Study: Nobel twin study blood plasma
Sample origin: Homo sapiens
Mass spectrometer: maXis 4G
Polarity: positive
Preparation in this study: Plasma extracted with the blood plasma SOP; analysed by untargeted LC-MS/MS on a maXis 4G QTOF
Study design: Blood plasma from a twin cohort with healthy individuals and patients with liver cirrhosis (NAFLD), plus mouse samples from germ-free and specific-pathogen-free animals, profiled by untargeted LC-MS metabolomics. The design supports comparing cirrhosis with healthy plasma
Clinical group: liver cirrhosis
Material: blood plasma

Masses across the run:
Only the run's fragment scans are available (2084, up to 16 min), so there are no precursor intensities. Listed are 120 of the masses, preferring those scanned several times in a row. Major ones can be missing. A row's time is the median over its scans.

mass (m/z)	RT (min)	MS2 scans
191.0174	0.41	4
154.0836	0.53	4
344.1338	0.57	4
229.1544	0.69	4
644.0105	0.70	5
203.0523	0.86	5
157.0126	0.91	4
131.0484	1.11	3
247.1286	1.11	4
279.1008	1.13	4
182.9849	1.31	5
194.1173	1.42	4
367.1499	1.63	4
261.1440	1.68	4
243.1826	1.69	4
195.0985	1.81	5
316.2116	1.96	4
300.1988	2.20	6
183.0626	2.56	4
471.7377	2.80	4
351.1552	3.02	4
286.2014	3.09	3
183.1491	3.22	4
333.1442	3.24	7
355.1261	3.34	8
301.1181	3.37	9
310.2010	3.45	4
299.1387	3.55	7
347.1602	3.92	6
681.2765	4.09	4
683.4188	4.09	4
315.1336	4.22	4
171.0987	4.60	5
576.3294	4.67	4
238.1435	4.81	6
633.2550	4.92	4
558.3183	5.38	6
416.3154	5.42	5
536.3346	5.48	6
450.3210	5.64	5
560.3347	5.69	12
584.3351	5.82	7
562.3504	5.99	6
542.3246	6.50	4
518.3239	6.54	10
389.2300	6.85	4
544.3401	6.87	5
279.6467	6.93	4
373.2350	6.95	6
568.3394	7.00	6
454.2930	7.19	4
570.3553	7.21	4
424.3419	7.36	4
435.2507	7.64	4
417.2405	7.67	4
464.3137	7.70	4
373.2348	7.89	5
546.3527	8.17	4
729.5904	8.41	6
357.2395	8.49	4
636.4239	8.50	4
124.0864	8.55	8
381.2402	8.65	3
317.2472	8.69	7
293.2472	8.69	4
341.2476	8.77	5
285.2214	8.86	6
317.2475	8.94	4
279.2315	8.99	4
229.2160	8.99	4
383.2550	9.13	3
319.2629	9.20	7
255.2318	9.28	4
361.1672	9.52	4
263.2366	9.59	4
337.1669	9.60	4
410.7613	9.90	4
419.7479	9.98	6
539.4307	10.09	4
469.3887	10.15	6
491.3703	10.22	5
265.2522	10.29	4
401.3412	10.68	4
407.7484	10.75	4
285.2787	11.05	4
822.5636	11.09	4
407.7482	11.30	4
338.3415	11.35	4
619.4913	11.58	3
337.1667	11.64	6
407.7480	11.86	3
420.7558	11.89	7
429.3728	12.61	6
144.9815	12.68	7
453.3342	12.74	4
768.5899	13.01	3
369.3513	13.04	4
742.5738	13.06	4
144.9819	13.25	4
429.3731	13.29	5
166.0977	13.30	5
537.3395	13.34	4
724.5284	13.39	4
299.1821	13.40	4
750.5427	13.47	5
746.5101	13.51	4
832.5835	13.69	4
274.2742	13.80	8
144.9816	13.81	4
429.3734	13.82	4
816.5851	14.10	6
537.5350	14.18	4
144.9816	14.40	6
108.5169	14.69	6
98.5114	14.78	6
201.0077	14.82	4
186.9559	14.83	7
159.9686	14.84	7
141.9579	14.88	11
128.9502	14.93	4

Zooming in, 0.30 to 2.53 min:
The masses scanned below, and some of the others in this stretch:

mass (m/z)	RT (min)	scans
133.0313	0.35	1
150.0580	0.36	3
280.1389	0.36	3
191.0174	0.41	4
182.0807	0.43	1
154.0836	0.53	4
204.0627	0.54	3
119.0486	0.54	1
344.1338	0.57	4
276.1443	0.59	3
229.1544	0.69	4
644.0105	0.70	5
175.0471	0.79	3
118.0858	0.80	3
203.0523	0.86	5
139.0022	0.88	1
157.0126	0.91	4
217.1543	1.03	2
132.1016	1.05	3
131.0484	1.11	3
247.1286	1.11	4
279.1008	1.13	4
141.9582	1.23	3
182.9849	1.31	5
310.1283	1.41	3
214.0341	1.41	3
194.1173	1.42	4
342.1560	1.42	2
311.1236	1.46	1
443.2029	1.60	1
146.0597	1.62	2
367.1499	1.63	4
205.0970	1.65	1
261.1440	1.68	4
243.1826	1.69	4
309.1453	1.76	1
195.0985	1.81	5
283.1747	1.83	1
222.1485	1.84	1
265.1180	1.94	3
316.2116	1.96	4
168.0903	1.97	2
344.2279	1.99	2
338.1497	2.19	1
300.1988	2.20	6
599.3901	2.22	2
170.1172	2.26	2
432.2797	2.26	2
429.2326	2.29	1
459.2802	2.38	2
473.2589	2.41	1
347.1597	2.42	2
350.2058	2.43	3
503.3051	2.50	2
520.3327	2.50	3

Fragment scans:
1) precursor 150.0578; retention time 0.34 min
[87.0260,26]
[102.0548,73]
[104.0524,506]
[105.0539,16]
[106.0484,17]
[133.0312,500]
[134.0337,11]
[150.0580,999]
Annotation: C5H11NO2S, seen as [M+H]+; assigned to Methionine, CSCCC(N)C(=O)O. (p = 0.91). Class: Carboxylic acids and derivatives.
Ranked candidates for C5H11NO2S [M+H]+:
  Methionine, CSCCC(N)C(=O)O, p=0.91
  something else, p=0.09

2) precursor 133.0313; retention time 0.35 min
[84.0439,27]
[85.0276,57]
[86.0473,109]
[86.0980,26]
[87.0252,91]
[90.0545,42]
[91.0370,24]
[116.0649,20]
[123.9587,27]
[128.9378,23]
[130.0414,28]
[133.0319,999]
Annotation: Appears at about the same time as scan 1, and together they fit one molecule, C5H11NO2S, as [M+H]+ there and [M+H-NH3]+ here. From this scan alone: Neutral losses: CH2O2 to 87.0252, CH4S to 85.0276. Small ions: 85.0276 C4H5O2+. Formula: undetermined. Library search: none.

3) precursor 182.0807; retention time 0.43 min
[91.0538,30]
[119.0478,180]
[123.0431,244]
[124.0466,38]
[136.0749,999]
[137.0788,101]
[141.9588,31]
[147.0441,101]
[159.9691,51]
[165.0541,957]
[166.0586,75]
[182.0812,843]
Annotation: Level 2: Tyrosine | C9H11NO3 | [M+H]+ | C(=O)(O)C(N)Cc1ccc(O)cc1. Class: Carboxylic acids and derivatives.

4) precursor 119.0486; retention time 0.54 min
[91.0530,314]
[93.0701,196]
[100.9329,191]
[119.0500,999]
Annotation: Neutral losses: CO to 91.0530. The ion is C8H7O+. A better scan would help confirm this.

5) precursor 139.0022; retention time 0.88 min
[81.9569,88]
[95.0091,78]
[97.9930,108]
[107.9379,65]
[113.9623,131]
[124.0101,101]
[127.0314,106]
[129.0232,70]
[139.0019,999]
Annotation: Ion formula probably C6H3O4+. This ion alone may not settle the call.

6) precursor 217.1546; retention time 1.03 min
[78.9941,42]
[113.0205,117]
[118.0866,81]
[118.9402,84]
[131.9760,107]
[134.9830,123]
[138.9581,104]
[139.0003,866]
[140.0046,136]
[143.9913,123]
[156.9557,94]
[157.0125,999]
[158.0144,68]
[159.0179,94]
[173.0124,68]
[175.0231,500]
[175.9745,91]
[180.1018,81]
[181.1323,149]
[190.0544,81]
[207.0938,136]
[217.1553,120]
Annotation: Neutral losses: 2 H2O to 181.1323. Formula: undetermined. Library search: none.

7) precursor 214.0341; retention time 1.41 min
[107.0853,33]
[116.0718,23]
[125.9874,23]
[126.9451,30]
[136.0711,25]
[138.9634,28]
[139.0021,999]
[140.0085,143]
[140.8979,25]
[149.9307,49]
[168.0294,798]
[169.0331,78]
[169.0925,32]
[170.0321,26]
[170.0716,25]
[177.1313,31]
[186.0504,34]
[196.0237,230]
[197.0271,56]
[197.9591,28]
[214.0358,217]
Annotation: Neutral losses: H2O to 196.0237, C2H5NO2 to 139.0021. C8H8NO6+; most likely C8H7NO6 as [M+H]+. No structure assigned. A better scan would help confirm this. (p = 0.78).
Ranked candidates for C8H7NO6 [M+H]+:
  5-((carboxymethyl)-carbamoyl)furan-2-carboxylic acid, O=C(O)CNC(=O)c1ccc(C(=O)O)o1, p=0.26
  O=C(O)CNC(=O)c1ccoc1C(=O)O (in silico), p=0.07
  something else, p=0.67

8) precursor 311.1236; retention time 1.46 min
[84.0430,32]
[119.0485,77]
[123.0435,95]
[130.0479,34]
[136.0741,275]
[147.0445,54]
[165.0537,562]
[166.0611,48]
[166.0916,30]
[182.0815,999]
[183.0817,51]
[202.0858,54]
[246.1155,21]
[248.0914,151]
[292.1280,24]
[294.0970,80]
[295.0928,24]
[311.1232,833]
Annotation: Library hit: Glutamyltyrosine; C14H18N2O6; [M+H]+; Oc1ccc(CC(NC(=O)CCC(N)C(=O)O)C(=O)O)cc1. Belongs to Organic acids and derivatives / Carboxylic acids and derivatives.

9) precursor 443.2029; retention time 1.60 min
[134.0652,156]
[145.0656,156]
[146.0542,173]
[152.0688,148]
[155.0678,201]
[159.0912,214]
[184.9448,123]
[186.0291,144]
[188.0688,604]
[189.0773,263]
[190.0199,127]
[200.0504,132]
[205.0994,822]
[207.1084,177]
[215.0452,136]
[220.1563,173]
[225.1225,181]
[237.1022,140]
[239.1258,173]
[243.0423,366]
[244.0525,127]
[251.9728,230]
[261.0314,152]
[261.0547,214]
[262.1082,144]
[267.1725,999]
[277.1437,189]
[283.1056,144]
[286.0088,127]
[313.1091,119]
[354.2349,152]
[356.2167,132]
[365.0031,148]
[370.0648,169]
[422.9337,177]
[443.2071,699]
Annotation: Small ions: 159.0912 C10H11N2+. Ranked ion formulas (unconfirmed): C21H27N6O5+ 0.08. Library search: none.

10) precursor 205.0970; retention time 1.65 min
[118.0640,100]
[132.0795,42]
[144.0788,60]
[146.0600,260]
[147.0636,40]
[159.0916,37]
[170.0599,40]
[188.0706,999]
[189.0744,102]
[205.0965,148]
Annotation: The ion is C11H13N2O2+. (p = 1.00) Class: Indoles and derivatives.

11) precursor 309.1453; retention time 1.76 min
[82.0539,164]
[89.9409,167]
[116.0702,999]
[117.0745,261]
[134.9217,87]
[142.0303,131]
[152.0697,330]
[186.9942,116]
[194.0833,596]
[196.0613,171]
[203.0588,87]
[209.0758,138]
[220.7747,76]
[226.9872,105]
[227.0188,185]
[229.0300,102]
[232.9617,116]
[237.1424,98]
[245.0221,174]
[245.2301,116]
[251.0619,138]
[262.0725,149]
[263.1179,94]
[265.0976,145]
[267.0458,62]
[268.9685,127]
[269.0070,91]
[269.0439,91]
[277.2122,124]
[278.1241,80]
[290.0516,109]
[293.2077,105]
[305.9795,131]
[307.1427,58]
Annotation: Ion formula probably C15H21N2O5+. A better scan would help confirm this.

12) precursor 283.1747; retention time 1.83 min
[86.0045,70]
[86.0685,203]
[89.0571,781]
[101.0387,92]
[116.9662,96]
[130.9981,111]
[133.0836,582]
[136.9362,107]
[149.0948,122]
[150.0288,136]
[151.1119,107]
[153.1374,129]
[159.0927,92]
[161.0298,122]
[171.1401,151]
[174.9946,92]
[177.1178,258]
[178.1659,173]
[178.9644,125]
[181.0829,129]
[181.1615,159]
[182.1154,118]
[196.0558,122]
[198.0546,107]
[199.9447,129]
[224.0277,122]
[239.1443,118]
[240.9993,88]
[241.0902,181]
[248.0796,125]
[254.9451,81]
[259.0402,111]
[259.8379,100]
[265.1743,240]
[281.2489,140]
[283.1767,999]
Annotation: Small ions: 153.1374 C9H17N2+. Formula: undetermined. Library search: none.

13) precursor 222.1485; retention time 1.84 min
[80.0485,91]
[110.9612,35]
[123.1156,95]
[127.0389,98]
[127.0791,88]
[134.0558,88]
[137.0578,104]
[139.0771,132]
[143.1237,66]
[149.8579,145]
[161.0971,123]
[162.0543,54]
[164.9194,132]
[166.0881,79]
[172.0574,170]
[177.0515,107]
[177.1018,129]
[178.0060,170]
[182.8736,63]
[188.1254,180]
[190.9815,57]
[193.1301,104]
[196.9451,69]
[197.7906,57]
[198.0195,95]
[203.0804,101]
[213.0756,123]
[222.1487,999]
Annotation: Ion formula probably C13H20NO2+.

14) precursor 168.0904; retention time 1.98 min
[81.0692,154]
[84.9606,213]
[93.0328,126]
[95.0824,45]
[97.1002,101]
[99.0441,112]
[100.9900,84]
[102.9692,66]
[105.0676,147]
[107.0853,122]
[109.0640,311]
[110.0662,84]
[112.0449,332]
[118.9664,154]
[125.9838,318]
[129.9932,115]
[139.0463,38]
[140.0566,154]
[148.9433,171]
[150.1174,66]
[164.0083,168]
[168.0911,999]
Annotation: Small ions: 109.0640 C7H9O+, 107.0853 C8H11+, 99.0441 C5H7O2+, 93.0328 C6H5O+. Formula: undetermined. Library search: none.

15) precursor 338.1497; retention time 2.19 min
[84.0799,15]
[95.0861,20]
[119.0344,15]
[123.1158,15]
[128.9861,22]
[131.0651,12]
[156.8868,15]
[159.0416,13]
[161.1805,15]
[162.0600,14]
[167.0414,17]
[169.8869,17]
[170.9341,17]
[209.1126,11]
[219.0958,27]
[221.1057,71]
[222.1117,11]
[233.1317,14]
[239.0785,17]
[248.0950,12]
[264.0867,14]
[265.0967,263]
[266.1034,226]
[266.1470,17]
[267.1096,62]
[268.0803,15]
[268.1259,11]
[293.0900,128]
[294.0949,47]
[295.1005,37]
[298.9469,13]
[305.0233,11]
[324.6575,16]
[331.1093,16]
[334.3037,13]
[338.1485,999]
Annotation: Neutral losses: C2H7N to 293.0900. [M+H]+ of C19H19N3O3; a weak lead is Zolpidem carboxylic acid, Cc1ccc2nc(-c3ccc(C(=O)O)cc3)c(CC(=O)N(C)C)n2c1 or something close to it. A better scan would help confirm this. (p = 0.66).
Ranked candidates for C19H19N3O3 [M+H]+:
  Zolpidem carboxylic acid, Cc1ccc2nc(-c3ccc(C(=O)O)cc3)c(CC(=O)N(C)C)n2c1, p=0.19
  Cc1ccc(-c2nc3ccc(C(=O)O)cn3c2CC(=O)N(C)C)cc1, p=0.04
  something else, p=0.77

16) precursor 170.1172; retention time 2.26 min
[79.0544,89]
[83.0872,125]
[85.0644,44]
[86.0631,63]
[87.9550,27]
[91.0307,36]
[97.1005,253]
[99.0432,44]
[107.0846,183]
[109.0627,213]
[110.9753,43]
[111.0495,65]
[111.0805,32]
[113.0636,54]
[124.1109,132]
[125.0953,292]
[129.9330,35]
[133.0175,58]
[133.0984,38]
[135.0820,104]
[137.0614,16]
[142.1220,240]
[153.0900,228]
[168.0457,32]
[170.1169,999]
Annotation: The ion is C9H16NO2+. (p = 1.00)

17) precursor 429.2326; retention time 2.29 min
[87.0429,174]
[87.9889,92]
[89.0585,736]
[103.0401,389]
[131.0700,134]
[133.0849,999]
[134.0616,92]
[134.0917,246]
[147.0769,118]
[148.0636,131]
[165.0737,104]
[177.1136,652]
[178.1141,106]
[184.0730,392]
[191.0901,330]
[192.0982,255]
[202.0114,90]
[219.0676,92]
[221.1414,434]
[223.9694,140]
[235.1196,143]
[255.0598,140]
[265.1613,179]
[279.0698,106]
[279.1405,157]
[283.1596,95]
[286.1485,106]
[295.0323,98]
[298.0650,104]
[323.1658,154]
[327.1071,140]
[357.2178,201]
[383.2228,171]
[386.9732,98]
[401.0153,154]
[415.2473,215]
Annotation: Small ions: 133.0849 C6H13O3+, 131.0700 C6H11O3+. Formula: undetermined. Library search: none.

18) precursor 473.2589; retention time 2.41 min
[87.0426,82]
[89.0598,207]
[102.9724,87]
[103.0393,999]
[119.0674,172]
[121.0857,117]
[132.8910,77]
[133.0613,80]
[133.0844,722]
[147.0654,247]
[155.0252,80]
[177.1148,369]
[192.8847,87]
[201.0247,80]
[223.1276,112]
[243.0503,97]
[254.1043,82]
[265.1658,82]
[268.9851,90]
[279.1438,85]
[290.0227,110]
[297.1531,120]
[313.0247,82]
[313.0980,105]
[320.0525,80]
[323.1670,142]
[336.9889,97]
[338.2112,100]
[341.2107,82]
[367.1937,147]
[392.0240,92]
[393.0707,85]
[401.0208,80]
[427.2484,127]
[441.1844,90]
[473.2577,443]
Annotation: The ion is C20H41O12+. (p = 0.95)

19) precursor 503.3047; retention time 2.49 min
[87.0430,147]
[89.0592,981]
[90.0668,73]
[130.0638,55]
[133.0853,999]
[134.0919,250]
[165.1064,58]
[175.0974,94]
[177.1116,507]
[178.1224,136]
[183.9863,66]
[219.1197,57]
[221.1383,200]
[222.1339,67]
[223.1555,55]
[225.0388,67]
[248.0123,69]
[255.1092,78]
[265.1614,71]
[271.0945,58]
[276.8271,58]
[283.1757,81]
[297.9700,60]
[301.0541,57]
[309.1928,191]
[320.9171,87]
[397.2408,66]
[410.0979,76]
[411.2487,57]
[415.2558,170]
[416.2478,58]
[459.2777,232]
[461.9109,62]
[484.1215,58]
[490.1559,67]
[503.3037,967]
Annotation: undecaethylene glycol, OCCOCCOCCOCCOCCOCCOCCOCCOCCOCCOCCO or a close isomer (C22H46O12, [M+H]+). (p = 0.91). Class: Organooxygen compounds.
Ranked candidates for C22H46O12 [M+H]+:
  undecaethylene glycol, OCCOCCOCCOCCOCCOCCOCCOCCOCCOCCOCCO, p=0.45
  something else, p=0.55

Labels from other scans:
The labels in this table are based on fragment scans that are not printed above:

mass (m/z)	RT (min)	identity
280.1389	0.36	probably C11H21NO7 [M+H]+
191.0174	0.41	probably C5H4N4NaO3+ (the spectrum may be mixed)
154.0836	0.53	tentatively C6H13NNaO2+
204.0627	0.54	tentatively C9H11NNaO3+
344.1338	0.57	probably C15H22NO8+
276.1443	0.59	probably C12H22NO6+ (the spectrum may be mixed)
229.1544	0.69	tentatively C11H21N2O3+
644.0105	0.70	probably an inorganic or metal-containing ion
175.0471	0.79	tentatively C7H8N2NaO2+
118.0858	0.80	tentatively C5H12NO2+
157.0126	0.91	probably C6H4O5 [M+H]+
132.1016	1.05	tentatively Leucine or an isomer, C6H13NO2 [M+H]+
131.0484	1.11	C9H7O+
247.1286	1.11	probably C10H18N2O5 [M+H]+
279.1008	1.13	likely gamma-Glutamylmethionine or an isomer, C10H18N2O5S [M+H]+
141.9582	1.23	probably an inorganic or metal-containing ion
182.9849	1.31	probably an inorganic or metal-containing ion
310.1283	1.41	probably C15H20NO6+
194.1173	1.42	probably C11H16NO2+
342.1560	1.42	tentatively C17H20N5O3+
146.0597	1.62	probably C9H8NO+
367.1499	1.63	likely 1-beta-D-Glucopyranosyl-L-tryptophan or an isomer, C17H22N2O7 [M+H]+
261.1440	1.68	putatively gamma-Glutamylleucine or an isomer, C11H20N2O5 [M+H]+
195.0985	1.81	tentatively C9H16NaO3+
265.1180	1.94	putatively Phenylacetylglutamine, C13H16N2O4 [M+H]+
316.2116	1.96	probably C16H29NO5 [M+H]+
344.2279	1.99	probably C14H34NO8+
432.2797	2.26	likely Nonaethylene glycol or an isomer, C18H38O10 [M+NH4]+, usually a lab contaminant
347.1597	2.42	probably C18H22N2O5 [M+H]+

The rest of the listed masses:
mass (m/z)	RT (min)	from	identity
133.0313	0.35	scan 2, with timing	probably [M+H-NH3]+ of the molecule that gives 150.0580 (Methionine)
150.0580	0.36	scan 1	Methionine, C5H11NO2S [M+H]+
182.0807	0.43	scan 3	putatively Tyrosine, C9H11NO3 [M+H]+
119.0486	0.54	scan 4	probably C8H7O+
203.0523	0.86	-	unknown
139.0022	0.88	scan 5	tentatively C6H3O4+
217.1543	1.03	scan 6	unknown
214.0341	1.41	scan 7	probably C8H7NO6 [M+H]+
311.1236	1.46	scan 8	putatively Glutamyltyrosine, C14H18N2O6 [M+H]+
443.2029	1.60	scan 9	unknown
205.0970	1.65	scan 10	C11H13N2O2+
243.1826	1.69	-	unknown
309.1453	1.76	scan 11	tentatively C15H21N2O5+
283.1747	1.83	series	probably a PEG-type polymer or detergent, one of a series 44.026 Da apart in neutral mass
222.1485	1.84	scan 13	tentatively C13H20NO2+
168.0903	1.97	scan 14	unknown
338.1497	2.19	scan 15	tentatively Zolpidem carboxylic acid or an isomer, C19H19N3O3 [M+H]+
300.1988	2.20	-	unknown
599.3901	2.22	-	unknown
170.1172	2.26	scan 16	C9H16NO2+
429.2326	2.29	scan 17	unknown
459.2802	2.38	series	probably a PEG-type polymer or detergent, one of a series 44.026 Da apart in neutral mass
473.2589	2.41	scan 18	C20H41O12+
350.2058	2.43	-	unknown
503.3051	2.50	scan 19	undecaethylene glycol or an isomer, C22H46O12 [M+H]+, usually a lab contaminant
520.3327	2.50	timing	probably [M+NH4]+ of the molecule that gives 503.3051 (undecaethylene glycol or an isomer), usually a lab contaminant

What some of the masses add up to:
- At 0.36 min, 2 masses probably come from one molecule, Methionine (C5H11NO2S): 150.0580 [M+H]+ and 133.0313 [M+H-NH3]+.
- At 2.50 min, 2 masses probably come from one molecule, undecaethylene glycol or an isomer (C22H46O12), usually a lab contaminant: 503.3051 [M+H]+ and 520.3327 [M+NH4]+.